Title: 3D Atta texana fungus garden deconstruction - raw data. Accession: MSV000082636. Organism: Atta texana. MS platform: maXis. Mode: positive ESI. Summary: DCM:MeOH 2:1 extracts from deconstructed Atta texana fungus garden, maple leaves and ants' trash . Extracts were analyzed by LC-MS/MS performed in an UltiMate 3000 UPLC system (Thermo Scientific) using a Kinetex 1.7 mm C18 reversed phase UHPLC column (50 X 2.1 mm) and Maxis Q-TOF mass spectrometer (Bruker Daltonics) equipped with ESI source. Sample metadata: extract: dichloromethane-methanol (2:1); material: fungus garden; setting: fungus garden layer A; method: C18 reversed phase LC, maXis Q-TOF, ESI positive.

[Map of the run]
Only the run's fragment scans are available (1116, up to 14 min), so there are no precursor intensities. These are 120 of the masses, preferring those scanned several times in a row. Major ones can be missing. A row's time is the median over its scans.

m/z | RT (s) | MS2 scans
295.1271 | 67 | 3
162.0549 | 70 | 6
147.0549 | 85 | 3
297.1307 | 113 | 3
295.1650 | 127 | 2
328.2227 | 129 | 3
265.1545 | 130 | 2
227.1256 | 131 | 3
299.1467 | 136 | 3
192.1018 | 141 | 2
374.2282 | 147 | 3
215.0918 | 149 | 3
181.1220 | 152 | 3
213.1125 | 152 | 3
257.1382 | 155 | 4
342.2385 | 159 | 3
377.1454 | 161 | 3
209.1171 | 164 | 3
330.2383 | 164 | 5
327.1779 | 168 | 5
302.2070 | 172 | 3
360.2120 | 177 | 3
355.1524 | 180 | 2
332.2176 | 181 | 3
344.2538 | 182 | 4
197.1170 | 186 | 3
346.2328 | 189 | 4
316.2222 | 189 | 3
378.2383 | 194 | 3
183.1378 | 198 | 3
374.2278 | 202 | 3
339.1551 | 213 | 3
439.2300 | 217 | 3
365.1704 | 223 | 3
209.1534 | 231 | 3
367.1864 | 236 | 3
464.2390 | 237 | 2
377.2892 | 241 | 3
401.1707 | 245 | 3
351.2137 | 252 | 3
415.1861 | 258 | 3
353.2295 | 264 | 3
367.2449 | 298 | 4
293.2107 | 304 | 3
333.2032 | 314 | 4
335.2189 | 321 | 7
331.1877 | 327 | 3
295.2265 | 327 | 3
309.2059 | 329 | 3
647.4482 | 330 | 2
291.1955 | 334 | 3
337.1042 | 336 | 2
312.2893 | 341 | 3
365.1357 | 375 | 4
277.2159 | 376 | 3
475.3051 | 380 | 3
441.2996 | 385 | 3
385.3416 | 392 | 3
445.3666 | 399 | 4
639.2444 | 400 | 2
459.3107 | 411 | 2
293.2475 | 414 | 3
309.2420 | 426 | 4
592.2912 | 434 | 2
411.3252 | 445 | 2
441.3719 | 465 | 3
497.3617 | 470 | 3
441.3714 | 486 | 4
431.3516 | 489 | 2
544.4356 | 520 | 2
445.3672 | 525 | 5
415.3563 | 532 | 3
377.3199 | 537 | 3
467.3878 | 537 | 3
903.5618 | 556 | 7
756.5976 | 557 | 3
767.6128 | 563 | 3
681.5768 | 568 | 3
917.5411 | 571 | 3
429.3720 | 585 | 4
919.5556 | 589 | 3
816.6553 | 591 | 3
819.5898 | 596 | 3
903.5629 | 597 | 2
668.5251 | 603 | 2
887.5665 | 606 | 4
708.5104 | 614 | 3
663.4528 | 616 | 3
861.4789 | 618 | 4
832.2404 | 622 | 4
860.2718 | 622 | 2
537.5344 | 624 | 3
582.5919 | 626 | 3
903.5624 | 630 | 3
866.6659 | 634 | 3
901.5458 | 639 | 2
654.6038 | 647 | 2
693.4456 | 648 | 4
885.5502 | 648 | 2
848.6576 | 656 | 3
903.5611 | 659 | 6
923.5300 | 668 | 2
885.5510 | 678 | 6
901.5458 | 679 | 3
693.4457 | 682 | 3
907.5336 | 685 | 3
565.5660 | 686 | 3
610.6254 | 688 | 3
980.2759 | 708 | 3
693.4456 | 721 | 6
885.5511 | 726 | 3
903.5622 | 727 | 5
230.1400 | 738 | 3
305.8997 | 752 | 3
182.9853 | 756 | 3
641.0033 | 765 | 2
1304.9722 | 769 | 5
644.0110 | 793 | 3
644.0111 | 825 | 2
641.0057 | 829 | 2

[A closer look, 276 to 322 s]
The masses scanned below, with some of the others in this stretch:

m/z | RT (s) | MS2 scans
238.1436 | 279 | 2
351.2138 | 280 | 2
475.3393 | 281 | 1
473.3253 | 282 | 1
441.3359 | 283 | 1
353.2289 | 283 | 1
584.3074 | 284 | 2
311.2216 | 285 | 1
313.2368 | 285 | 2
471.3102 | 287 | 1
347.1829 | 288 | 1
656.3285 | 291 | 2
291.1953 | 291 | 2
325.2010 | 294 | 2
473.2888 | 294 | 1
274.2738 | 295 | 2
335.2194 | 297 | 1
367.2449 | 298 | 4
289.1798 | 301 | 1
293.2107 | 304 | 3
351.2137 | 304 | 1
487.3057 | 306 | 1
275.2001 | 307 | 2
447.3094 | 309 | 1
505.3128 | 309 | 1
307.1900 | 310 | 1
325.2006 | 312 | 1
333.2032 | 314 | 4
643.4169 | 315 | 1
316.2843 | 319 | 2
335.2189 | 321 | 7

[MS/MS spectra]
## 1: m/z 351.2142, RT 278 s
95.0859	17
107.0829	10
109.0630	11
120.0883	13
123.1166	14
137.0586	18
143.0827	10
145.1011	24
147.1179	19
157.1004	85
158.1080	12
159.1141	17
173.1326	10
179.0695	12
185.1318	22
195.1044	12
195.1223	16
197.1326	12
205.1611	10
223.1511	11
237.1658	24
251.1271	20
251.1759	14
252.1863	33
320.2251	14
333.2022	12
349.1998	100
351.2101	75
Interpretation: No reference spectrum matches. No formula scored well. Small ions: 173.1326 C13H17+, 157.1004 C12H13+, 123.1166 C9H15+, 95.0859 C7H11+.

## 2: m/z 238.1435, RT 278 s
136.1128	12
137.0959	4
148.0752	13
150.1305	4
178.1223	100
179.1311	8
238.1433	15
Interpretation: C13H20NO3+; most likely C13H19NO3 as [M+H]+. No structure assigned.

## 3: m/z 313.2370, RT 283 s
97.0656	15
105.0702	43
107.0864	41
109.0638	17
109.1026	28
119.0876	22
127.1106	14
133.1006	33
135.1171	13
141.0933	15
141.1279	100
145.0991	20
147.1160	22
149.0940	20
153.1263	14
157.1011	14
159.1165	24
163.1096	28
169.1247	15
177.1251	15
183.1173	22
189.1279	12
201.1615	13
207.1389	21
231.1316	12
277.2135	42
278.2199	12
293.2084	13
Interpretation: C18H33O4+; most likely C18H32O4 as [M+H]+. No structure assigned.

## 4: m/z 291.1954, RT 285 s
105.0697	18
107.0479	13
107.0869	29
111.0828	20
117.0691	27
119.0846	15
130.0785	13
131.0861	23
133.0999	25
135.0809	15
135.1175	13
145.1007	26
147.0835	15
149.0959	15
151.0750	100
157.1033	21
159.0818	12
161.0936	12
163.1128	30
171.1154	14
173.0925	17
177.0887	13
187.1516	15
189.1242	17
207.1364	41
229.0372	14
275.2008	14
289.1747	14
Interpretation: The ion is C18H27O3+.

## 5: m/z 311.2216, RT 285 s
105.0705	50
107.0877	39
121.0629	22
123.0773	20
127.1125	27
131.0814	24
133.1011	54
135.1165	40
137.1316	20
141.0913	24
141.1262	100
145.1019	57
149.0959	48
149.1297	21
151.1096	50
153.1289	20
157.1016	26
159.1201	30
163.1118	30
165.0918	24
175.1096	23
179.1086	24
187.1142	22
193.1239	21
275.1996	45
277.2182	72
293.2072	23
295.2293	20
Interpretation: C18H31O4+; most likely C18H30O4 as [M+H]+. No structure assigned.

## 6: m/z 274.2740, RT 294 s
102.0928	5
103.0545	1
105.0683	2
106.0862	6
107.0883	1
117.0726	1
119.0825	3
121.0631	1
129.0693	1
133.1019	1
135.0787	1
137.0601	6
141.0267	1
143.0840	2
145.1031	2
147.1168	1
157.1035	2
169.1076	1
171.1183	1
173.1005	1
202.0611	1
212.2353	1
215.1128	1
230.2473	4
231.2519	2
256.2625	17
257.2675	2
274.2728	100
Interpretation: The ion is C16H36NO2+.
Possible structures (probability):
- 10% Lauryldiethanolamine, CCCCCCCCCCCCN(CCO)CCO as [M+H]+
- 6% Palmitic acid, CCCCCCCCCCCCCCCC(=O)O as [M+NH4]+
- 84% none of these

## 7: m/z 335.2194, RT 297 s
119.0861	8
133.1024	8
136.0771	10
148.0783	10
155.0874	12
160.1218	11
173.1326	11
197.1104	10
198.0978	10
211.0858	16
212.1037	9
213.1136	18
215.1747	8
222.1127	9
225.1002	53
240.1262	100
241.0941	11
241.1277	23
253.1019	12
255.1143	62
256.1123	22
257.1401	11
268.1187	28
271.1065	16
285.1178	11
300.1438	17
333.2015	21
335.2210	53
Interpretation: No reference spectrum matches. No formula scored well. Small ions: 119.0861 C9H11+.

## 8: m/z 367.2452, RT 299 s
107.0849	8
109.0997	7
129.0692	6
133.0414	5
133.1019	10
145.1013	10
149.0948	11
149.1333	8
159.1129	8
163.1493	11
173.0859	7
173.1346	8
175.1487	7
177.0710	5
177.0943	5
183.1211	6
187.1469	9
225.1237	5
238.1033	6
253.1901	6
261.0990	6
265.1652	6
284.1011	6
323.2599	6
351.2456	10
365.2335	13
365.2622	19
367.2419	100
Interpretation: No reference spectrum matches. No formula scored well. Small ions: 159.1129 C7H15N2O2+, 129.0692 C10H9+, 107.0849 C8H11+.

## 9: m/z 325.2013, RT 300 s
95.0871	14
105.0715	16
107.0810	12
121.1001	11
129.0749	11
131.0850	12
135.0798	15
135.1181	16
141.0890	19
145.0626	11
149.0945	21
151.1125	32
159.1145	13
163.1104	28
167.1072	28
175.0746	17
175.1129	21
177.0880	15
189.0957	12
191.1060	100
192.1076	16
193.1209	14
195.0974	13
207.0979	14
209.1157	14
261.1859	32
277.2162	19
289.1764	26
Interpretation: Tentative composition C18H29O5+.

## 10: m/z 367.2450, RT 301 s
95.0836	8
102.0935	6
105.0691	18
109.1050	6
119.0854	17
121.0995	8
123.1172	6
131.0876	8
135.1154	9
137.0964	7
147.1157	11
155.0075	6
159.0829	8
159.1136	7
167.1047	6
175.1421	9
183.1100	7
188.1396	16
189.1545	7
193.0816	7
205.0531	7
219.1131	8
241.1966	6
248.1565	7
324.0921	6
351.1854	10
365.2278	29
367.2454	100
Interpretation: Tentative composition C19H36NaO5+.

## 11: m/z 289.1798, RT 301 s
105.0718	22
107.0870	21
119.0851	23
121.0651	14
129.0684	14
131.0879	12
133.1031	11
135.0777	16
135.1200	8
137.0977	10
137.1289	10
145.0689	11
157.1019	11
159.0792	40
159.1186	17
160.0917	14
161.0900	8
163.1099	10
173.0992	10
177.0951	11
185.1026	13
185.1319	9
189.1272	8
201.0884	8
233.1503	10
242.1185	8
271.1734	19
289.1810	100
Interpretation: The ion is C18H25O3+.

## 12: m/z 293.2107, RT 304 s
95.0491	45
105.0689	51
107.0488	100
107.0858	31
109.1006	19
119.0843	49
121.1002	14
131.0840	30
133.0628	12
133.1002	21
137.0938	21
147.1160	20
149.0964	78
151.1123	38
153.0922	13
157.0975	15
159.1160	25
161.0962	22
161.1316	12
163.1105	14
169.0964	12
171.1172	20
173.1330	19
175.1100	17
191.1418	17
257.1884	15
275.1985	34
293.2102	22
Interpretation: The ion is C18H29O3+.

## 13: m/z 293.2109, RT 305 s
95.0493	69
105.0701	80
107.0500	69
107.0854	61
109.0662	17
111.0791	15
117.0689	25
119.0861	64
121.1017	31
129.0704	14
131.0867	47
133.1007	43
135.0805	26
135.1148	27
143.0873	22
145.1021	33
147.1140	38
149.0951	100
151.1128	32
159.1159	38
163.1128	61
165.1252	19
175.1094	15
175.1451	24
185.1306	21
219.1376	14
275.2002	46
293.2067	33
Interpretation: The ion is C18H29O3+.

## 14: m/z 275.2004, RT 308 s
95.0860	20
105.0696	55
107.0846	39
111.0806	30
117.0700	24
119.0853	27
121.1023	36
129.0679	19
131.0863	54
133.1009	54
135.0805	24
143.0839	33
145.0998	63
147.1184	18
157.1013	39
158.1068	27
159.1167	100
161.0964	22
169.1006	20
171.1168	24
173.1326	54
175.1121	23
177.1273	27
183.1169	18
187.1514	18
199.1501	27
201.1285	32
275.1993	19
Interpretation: The ion is C18H27O2+.

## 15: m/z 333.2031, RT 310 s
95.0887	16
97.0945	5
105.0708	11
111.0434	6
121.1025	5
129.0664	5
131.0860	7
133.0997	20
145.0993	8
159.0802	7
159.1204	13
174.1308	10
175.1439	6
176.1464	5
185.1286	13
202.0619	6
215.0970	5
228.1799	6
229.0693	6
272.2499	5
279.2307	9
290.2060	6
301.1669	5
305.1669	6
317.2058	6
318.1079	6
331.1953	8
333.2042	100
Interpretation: Tentative composition C18H30NaO4+. This scan alone may not settle the call.

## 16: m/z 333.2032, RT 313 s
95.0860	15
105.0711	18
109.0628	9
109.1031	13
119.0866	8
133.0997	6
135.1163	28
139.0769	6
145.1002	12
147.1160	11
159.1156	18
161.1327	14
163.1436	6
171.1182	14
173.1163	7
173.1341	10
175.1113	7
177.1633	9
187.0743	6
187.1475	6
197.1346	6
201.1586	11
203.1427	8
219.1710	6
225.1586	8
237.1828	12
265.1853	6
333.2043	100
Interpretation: Tentative composition C18H30NaO4+.

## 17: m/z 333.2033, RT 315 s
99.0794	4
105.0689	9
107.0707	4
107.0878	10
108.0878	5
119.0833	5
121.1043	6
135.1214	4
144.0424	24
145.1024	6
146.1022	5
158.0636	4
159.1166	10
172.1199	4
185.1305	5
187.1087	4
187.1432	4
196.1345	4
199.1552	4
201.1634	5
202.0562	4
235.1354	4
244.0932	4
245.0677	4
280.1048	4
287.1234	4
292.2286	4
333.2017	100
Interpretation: Tentative composition C18H30NaO4+.

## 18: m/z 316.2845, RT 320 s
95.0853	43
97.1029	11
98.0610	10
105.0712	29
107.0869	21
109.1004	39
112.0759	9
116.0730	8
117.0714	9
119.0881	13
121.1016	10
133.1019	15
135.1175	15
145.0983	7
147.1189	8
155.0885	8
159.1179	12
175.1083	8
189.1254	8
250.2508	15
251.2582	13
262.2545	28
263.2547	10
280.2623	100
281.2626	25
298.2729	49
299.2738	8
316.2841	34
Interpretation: The ion is C18H38NO3+.

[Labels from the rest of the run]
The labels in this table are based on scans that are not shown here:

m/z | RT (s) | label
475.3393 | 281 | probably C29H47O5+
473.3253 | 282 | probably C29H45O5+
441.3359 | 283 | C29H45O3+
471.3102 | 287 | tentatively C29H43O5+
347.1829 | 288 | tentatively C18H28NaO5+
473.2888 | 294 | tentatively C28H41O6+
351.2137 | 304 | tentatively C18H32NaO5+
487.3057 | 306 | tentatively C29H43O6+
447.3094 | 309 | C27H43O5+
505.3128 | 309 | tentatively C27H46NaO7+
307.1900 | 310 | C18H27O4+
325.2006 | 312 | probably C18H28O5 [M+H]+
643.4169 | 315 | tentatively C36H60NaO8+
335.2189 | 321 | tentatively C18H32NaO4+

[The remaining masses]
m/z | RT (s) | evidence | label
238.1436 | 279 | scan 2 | probably C13H19NO3 [M+H]+
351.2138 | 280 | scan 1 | unknown
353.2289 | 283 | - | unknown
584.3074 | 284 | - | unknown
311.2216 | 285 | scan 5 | probably C18H30O4 [M+H]+
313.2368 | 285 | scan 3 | probably C18H32O4 [M+H]+
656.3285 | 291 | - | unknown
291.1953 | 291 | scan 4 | probably C18H27O3+
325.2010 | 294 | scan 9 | tentatively C18H29O5+
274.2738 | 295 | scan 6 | C16H36NO2+
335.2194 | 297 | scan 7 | unknown
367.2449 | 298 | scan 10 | tentatively C19H36NaO5+
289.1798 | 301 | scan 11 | probably C18H25O3+
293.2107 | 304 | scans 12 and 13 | C18H29O3+
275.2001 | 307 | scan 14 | C18H27O2+
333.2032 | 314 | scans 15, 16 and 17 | tentatively C18H30NaO4+
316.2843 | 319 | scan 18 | C18H38NO3+